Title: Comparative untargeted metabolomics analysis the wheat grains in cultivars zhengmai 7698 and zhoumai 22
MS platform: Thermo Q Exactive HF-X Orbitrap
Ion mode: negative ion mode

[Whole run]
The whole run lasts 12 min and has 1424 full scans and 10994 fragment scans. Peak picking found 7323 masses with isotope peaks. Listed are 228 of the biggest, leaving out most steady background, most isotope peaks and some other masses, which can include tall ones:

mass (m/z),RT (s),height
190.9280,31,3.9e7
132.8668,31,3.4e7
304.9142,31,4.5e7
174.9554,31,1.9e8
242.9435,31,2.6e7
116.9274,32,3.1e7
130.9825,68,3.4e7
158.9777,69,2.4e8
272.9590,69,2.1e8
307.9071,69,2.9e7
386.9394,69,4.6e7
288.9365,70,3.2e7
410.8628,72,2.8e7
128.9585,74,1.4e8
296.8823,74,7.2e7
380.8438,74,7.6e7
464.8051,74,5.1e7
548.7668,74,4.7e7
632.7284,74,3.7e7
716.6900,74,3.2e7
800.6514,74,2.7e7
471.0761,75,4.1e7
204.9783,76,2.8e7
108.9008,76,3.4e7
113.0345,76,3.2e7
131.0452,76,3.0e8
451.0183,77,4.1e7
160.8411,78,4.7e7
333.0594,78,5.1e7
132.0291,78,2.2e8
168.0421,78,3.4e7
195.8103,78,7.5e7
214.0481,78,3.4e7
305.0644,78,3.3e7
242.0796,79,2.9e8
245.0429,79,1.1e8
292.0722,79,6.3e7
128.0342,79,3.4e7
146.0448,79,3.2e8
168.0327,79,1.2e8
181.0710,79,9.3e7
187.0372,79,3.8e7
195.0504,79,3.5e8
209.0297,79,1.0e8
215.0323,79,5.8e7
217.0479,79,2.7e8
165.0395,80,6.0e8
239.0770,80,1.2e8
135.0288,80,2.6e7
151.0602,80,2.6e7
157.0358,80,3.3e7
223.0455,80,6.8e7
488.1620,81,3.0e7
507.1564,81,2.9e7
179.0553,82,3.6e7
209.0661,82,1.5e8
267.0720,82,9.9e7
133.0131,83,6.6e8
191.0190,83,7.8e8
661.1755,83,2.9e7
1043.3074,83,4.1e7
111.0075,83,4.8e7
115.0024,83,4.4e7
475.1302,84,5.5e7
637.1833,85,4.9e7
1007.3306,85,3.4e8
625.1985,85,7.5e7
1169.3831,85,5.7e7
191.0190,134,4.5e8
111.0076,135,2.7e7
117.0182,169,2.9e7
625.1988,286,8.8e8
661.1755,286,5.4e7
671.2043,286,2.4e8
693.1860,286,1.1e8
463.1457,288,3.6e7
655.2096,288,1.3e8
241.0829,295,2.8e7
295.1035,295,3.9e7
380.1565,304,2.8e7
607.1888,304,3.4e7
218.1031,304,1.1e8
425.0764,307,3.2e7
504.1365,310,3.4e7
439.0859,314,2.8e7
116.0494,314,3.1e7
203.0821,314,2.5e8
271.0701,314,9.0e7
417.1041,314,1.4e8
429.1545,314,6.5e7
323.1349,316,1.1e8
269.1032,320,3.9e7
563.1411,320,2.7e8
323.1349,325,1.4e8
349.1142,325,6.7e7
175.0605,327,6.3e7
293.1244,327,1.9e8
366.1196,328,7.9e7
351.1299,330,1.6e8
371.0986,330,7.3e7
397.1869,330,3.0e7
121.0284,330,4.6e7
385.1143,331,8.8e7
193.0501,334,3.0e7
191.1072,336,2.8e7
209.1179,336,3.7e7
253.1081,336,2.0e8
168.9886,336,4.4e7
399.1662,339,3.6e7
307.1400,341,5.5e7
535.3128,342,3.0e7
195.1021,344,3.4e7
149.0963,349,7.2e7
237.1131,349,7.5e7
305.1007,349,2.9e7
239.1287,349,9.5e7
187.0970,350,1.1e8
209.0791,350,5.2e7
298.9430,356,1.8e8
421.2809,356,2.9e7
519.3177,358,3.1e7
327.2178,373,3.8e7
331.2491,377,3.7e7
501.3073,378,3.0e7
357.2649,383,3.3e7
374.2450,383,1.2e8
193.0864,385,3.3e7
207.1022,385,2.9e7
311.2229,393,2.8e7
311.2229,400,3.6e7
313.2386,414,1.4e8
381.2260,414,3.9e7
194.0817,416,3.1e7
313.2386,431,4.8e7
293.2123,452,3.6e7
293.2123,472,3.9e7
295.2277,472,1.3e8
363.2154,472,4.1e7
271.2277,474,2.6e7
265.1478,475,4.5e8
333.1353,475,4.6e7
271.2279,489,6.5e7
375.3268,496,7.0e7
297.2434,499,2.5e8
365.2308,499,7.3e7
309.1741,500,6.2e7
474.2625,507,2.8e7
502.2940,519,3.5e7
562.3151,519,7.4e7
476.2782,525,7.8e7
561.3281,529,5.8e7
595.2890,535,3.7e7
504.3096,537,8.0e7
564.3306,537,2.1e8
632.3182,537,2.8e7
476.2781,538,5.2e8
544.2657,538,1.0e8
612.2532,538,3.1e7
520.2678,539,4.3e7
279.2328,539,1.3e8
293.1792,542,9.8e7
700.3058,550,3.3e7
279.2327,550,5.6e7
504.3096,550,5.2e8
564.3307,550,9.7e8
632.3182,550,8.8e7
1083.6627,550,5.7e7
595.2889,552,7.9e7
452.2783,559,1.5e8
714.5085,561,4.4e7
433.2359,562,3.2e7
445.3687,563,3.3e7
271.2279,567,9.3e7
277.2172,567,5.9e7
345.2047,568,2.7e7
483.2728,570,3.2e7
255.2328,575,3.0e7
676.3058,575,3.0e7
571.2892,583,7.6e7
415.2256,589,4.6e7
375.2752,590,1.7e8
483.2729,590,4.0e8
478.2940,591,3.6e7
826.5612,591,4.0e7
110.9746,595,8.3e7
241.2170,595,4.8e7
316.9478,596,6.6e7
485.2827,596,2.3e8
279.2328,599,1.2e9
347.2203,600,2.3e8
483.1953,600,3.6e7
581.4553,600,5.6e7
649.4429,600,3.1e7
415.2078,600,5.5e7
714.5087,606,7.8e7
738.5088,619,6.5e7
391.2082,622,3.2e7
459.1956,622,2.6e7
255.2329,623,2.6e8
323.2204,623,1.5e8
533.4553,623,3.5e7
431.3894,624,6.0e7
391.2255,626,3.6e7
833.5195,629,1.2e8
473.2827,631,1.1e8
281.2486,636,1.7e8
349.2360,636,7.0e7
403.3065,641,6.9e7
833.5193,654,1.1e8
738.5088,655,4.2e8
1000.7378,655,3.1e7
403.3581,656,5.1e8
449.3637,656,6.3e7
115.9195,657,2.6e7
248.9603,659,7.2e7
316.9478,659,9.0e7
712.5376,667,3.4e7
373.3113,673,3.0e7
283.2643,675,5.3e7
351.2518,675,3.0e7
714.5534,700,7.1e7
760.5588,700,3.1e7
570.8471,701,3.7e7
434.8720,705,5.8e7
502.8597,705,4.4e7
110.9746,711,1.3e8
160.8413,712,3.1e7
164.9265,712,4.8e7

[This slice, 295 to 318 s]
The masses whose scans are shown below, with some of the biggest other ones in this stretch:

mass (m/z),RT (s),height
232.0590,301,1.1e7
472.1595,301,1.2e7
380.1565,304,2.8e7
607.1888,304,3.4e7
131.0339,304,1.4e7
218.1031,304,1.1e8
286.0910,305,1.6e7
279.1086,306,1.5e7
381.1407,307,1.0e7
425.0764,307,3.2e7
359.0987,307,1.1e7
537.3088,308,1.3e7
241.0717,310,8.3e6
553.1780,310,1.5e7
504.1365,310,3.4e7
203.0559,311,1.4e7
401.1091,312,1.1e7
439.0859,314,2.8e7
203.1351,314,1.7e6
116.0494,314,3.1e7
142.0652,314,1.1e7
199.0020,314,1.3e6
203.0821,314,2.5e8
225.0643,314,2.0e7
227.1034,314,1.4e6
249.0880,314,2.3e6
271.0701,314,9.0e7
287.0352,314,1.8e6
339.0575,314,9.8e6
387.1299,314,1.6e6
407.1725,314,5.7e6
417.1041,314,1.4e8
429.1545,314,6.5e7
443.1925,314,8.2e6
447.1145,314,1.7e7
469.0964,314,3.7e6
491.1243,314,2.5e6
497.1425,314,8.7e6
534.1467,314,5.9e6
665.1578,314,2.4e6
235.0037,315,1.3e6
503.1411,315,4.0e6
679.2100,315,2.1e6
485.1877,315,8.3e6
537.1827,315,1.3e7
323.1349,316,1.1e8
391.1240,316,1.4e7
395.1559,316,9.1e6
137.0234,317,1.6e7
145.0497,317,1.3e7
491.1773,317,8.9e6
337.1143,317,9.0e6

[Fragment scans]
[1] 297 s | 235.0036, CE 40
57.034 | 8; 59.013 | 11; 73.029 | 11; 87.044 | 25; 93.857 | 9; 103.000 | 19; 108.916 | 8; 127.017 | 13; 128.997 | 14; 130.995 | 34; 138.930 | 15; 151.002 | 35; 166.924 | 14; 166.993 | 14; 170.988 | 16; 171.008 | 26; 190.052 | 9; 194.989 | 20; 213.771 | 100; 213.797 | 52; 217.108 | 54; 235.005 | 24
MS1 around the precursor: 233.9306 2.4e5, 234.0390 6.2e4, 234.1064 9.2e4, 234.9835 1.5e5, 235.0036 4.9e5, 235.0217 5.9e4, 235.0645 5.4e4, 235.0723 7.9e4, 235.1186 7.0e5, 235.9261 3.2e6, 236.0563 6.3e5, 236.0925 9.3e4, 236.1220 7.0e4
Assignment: No confident match or formula. The spectrum may be mixed.

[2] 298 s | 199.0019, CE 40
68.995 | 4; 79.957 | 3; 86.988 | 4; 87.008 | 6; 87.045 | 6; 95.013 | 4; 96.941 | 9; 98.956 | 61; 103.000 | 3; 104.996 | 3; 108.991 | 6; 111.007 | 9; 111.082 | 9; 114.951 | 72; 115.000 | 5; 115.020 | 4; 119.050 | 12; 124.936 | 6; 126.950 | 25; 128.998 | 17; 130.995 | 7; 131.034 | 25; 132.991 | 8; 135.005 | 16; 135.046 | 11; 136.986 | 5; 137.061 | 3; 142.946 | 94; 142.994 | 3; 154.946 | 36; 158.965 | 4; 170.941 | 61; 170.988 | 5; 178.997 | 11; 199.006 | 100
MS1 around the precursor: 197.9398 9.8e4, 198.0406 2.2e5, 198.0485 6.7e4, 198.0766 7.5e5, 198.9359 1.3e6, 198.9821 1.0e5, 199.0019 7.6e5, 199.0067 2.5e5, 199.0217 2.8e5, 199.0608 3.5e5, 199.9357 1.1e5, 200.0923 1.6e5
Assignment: Reads as inorganic or metal-containing ion. Estimated probability 0.80. The spectrum may be mixed.

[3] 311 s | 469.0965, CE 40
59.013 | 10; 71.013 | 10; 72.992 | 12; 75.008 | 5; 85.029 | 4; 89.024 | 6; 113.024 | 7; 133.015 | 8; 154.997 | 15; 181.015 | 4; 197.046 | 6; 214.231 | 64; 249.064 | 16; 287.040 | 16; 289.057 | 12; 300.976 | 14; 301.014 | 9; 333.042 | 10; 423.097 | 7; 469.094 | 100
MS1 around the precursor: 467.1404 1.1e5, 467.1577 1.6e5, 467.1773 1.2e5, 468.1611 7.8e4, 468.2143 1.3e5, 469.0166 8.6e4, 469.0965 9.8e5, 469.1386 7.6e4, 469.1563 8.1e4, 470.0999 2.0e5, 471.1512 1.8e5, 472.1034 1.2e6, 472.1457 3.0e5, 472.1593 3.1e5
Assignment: Not annotated.

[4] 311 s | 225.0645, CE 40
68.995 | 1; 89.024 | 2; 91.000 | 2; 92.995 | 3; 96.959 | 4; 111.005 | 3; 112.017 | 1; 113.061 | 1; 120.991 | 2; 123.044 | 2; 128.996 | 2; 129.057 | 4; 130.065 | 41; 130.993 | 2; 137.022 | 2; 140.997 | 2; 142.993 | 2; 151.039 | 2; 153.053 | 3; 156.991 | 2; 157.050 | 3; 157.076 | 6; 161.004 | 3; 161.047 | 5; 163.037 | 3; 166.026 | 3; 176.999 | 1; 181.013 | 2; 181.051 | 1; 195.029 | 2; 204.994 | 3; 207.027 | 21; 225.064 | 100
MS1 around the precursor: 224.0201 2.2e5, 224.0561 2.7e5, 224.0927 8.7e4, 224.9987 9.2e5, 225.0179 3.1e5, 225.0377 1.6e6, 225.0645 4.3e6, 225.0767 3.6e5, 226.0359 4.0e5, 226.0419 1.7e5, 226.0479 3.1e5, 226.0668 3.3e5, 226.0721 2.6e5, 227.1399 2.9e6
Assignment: [M+Na-2H]- of C11H12N2O2, probably Tryptophan, NC(Cc1c[nH]c2ccccc12)C(=O)O. Another ion of the same compound would help confirm this. Estimated probability 0.86.
Peak formulas, by exact mass:
225.064 precursor
166.026 C9H5NNaO- (C2H5NO lost)
161.047 C9H7NO2-•
157.076 C10H9N2- from *C(N)Cc1c[nH]c2ccccc12
130.065 C9H8N- from *Cc1c[nH]c2ccccc12
123.044 C7H7O2-
92.995 C3H2NaO2-

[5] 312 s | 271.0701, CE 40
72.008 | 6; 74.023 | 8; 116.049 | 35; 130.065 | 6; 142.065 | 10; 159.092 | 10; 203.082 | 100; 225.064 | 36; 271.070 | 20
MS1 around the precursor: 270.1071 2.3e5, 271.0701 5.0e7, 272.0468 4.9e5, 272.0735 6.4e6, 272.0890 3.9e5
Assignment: Comes out with scan 4, and together they fit one molecule, C11H12N2O2, as [M+Na-2H]- there and [M-H+HCOONa]- here. That would make the ion C12H12N2NaO4-.
Peak formulas, by exact mass:
271.070 precursor
203.082 C11H11N2O2- (CHNaO2 lost)
159.092 C10H11N2-
142.065 C10H8N-
130.065 C9H8N-
116.049 C8H6N-
74.023 C2H4NO2-
72.008 C2H2NO2-

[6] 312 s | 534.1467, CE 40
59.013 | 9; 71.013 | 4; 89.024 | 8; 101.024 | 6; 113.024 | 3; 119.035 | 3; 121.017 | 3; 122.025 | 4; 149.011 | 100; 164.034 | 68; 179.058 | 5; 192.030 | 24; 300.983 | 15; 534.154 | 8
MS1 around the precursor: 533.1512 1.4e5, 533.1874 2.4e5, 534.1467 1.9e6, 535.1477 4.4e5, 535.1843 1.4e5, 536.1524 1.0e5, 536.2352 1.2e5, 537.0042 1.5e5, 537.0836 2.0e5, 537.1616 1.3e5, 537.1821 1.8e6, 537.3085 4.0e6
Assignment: The ion is C21H28NO15-. Estimated probability 1.00. Likely class: Benzoxazines.
Peak formulas, by exact mass:
192.030 C9H6NO4-
164.034 C8H6NO3-
122.025 C6H4NO2-
101.024 C4H5O3-
89.024 C3H5O3-
71.013 C3H3O2-
59.013 C2H3O2-

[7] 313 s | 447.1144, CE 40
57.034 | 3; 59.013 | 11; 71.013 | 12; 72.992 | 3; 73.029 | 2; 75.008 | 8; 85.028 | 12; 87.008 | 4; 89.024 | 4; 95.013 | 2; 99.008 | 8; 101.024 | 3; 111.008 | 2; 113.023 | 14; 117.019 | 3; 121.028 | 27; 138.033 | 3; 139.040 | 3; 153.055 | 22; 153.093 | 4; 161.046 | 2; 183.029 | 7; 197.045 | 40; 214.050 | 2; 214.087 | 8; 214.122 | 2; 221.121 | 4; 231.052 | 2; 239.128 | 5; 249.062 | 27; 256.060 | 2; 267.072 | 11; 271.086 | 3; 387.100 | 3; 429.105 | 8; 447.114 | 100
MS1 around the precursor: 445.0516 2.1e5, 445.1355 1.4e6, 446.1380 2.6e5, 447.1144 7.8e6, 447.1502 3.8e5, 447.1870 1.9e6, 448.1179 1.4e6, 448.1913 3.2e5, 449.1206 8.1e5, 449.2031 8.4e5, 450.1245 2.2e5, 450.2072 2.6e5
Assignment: The ion is best explained as C18H14F3N8O3-.
Peak formulas, by exact mass:
447.114 precursor
387.100 C17H13F2N6O3- (CHFN2 lost)
183.029 C9H4F3N-•
161.046 C7H5N4O-
153.055 C8H9O3-
139.040 C7H7O3-
121.028 C7H5O2-
113.023 C5H5O3-
111.008 C5H3O3-
101.024 C4H5O3-
99.008 C4H3O3-
95.013 C5H3O2-
89.024 C3H5O3-
87.008 C3H3O3-
85.028 C4H5O2-
75.008 C2H3O3-
73.029 C3H5O2-
72.992 C2HO3-
71.013 C3H3O2-
59.013 C2H3O2-
57.034 C3H5O-

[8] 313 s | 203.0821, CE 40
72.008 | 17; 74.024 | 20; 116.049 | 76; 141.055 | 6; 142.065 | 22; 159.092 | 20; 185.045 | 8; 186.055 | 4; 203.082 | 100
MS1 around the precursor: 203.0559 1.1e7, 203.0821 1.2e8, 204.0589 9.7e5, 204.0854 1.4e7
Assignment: Appears at about the same time as scan 4, and together they fit one molecule, C11H12N2O2, as [M+Na-2H]- there and [M-H]- here. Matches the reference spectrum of Tryptophan. Formula C11H12N2O2, ion [M-H]-, structure NC(Cc1c[nH]c2ccccc12)C(=O)O.
Peak formulas, by exact mass:
203.082 precursor
186.055 C11H8NO2- (NH3 lost)
159.092 C10H11N2- (CO2 lost)
142.065 C10H8N- (CH3NO2 lost)
116.049 C8H6N- from *c1c[nH]c2ccccc12
74.024 C2H4NO2- glycinate
72.008 C2H2NO2-

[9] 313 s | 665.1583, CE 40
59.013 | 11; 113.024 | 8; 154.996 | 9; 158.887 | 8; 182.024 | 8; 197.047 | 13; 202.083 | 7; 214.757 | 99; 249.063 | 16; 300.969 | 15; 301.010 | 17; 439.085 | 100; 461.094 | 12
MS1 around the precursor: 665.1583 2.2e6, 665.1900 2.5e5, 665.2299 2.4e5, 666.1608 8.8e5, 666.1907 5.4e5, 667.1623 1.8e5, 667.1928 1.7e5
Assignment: No confident match or formula.

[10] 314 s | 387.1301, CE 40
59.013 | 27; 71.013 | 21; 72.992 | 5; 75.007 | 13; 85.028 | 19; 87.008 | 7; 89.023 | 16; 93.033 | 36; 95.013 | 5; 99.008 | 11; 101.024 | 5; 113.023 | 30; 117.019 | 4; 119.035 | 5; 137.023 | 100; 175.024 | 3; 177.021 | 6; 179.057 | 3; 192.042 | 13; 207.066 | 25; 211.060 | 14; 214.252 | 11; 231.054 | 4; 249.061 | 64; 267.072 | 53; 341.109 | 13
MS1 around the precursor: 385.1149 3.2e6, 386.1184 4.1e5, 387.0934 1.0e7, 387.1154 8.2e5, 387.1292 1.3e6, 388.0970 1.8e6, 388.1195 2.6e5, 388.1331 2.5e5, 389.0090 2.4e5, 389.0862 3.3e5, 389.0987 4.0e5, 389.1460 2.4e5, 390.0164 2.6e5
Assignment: C17H23O10-; most likely C17H24O10 as [M-H]-. No structure assigned. Estimated probability 0.82. The spectrum may be mixed.
Peak formulas, by exact mass:
211.060 C10H11O5-
192.042 C10H8O4-•
137.023 C7H5O3-
119.035 C4H7O4-
117.019 C4H5O4-
113.023 C5H5O3-
101.024 C4H5O3-
99.008 C4H3O3-
95.013 C5H3O2-
93.033 C6H5O-
89.023 C3H5O3-
87.008 C3H3O3-
85.028 C4H5O2-
75.007 C2H3O3-
72.992 C2HO3-
71.013 C3H3O2-
59.013 C2H3O2-

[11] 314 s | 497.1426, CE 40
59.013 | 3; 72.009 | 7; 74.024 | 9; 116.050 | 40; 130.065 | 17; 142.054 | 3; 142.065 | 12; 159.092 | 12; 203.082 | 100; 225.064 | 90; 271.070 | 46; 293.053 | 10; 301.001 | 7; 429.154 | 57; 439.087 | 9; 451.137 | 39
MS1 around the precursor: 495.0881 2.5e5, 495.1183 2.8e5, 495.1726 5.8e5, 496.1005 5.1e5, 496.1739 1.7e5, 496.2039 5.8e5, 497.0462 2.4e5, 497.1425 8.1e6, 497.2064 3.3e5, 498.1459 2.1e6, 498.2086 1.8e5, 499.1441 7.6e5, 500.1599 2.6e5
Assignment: Not annotated.

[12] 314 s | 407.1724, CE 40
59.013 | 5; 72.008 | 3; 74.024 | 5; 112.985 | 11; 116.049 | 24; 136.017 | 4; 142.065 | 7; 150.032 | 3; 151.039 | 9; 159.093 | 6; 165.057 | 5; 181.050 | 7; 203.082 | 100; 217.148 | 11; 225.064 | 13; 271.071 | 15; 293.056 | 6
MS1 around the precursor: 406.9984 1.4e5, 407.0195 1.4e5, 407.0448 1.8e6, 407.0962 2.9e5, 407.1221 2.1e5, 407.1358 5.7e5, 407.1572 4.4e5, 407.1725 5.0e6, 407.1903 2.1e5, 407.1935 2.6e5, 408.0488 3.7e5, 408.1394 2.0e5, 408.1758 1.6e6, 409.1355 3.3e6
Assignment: Appears at about the same time as scan 4, and together they fit one molecule, C11H12N2O2, as [M+Na-2H]- there and [2M-H]- here. So this ion is probably C22H23N4O4-.
Peak formulas, by exact mass:
293.056 C16H9N2O4-
271.071 C14H11N2O4-
225.064 C13H9N2O2-
203.082 C11H11N2O2-
151.039 C8H7O3-
142.065 C10H8N-
116.049 C8H6N-
74.024 C2H4NO2-
59.013 C2H3O2-

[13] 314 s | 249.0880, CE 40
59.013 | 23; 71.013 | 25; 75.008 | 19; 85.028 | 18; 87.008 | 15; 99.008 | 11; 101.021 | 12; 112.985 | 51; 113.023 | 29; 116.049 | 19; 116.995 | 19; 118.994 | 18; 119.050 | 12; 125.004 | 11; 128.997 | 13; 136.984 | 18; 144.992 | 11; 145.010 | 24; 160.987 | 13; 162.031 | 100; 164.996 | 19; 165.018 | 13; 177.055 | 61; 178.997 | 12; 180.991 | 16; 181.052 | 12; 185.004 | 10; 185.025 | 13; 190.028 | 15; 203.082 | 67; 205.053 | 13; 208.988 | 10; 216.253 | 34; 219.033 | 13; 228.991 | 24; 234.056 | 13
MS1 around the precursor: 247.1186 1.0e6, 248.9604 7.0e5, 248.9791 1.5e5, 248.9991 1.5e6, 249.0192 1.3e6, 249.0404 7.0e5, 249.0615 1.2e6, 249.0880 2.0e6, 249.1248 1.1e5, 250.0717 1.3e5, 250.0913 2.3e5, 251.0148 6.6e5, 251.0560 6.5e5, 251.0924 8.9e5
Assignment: Elutes with scan 4, and together they fit one molecule, C11H12N2O2, as [M+Na-2H]- there and [M+HCOO]- here. So this ion is probably C12H13N2O4-.
Peak formulas, by exact mass:
203.082 C11H11N2O2- (CH2O2 lost)
177.055 C10H9O3- (C2H4N2O lost)
165.018 C8H5O4- (C4H8N2 lost)
162.031 C9H6O3-•
119.050 C8H7O-
116.049 C8H6N-
113.023 C5H5O3-
99.008 C4H3O3-
87.008 C3H3O3-
85.028 C4H5O2-
75.008 C2H3O3-
71.013 C3H3O2-
59.013 C2H3O2-

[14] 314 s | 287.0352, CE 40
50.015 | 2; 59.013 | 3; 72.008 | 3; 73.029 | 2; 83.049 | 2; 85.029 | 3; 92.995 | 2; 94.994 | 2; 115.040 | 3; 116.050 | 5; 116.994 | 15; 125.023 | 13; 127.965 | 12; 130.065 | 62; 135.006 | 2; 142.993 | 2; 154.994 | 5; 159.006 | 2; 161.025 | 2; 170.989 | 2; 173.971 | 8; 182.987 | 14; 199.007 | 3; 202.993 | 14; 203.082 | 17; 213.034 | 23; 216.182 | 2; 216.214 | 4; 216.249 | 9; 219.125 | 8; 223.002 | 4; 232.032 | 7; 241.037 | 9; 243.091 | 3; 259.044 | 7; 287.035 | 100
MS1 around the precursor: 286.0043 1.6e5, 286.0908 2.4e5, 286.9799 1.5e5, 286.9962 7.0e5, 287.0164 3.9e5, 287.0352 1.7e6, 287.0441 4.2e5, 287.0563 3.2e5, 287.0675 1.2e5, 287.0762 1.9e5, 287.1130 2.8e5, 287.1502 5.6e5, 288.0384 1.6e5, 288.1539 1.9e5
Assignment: Mass differences fit C2H2O3 to 213.034. The spectrum may be mixed.

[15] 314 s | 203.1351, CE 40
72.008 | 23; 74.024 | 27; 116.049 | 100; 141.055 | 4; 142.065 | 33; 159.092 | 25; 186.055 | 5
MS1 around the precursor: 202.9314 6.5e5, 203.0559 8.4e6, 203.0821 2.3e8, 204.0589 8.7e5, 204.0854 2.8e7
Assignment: Unknown. The spectrum may be mixed.

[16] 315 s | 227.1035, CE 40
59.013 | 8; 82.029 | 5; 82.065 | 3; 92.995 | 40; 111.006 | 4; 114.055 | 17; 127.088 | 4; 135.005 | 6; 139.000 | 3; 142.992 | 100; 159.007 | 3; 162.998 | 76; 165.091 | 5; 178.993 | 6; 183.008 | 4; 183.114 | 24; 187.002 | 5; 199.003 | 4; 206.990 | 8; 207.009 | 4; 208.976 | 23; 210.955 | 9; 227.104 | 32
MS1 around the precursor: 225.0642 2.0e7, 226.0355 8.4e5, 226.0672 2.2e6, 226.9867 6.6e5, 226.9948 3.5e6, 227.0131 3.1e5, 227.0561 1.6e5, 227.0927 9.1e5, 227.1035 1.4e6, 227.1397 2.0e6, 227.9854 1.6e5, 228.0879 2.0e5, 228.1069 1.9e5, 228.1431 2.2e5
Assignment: The ion is C10H15N2O4-. Possibly formed in the source. Some main peaks are unassigned, so the spectrum may be mixed. The spectrum may be mixed.

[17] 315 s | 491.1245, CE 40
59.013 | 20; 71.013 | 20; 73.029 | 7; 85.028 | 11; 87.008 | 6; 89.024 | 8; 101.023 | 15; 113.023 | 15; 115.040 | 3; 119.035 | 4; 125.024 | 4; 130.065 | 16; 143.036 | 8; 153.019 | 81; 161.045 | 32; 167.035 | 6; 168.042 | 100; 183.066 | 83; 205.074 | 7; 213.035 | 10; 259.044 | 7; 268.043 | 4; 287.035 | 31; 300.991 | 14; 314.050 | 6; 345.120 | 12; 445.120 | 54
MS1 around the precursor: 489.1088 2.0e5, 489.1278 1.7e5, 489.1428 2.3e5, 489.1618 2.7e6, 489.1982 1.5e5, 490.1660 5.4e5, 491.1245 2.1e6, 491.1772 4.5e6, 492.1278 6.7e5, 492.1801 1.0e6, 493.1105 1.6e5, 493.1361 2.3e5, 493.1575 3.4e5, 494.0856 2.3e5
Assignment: Formula candidates: C21H23N4O8S-, score 0.24. The spectrum may be mixed.

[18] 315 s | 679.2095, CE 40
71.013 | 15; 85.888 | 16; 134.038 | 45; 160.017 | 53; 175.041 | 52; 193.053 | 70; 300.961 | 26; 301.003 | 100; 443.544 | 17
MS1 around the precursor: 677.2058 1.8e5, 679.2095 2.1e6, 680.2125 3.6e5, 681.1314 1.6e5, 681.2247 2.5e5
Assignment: Tentative composition C28H39O19-. A better scan would help confirm this.

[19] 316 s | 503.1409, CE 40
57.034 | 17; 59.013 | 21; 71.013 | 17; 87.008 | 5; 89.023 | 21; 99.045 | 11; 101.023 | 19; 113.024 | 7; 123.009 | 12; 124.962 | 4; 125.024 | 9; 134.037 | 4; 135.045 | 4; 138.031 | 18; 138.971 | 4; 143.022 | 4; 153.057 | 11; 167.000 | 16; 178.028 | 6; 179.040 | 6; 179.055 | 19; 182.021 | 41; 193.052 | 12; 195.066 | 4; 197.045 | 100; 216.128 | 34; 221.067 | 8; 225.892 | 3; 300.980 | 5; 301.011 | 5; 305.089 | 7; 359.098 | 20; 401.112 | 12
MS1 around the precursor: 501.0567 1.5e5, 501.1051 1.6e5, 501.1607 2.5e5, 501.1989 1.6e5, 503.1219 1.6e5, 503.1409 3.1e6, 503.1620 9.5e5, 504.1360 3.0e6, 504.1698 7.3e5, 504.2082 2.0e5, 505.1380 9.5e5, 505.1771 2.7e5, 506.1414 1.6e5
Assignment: The ion is C21H27O14-. Estimated probability 1.00.
Peak formulas, by exact mass:
197.045 C9H9O5-
182.021 C8H6O5-•
179.055 C6H11O6-
138.031 C7H6O3-•
125.024 C6H5O3-
113.024 C5H5O3-
101.023 C4H5O3-
99.045 C5H7O2-
89.023 C3H5O3-
87.008 C3H3O3-
71.013 C3H3O2-
59.013 C2H3O2-
57.034 C3H5O-

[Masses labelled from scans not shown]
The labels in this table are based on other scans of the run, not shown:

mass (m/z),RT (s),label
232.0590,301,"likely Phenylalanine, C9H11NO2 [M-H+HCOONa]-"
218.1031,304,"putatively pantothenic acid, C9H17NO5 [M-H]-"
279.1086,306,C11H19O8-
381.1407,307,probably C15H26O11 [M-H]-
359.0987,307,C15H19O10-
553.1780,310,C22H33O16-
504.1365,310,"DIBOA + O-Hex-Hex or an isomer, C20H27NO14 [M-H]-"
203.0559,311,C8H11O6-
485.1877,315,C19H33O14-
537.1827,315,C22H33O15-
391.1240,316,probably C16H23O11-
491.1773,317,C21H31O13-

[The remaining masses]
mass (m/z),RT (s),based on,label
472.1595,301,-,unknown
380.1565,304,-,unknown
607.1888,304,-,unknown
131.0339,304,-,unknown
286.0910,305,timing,probably [M-H+HCOONa]- of the molecule that gives 218.1031 (putatively pantothenic acid)
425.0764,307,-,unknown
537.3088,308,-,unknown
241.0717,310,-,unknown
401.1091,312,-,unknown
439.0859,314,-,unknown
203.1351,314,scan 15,unknown
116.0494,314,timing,probably an in-source fragment of the molecule that gives 203.0821 (putatively Tryptophan)
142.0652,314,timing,probably an in-source fragment of the molecule that gives 203.0821 (putatively Tryptophan)
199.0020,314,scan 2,probably an inorganic or metal-containing ion
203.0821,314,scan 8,"putatively Tryptophan, C11H12N2O2 [M-H]-"
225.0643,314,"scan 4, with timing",probably [M+Na-2H]- of the molecule that gives 203.0821 (putatively Tryptophan)
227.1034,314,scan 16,probably C10H15N2O4- (the spectrum may be mixed)
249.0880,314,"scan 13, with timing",probably [M+HCOO]- of the molecule that gives 203.0821 (putatively Tryptophan)
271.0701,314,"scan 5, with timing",probably [M-H+HCOONa]- of the molecule that gives 203.0821 (putatively Tryptophan)
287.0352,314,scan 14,unknown
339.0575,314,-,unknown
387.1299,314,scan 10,probably C17H24O10 [M-H]- (the spectrum may be mixed)
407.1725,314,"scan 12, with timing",probably [2M-H]- of the molecule that gives 203.0821 (putatively Tryptophan)
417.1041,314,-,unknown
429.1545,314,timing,probably [2M+Na-2H]- of the molecule that gives 203.0821 (putatively Tryptophan)
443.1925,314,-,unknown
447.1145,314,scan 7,C18H14F3N8O3-
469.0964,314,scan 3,unknown
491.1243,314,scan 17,unknown
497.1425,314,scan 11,unknown
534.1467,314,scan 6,C21H28NO15-
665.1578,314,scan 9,unknown
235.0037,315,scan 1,unknown
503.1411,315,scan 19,C21H27O14-
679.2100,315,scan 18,tentatively C28H39O19-
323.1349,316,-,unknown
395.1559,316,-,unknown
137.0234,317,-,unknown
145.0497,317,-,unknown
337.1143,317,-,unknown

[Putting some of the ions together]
- At 304 s, 2 masses probably come from one molecule, putatively pantothenic acid (C9H17NO5): 218.1031 [M-H]- and 286.0910 [M-H+HCOONa]-.
- At 314 s, 8 masses probably come from one molecule, putatively Tryptophan (C11H12N2O2): 203.0821 [M-H]-, 249.0880 [M+HCOO]-, 225.0643 [M+Na-2H]-, 271.0701 [M-H+HCOONa]-, 407.1725 [2M-H]-, 429.1545 [2M+Na-2H]-, 116.0494 fragment and 142.0652 fragment.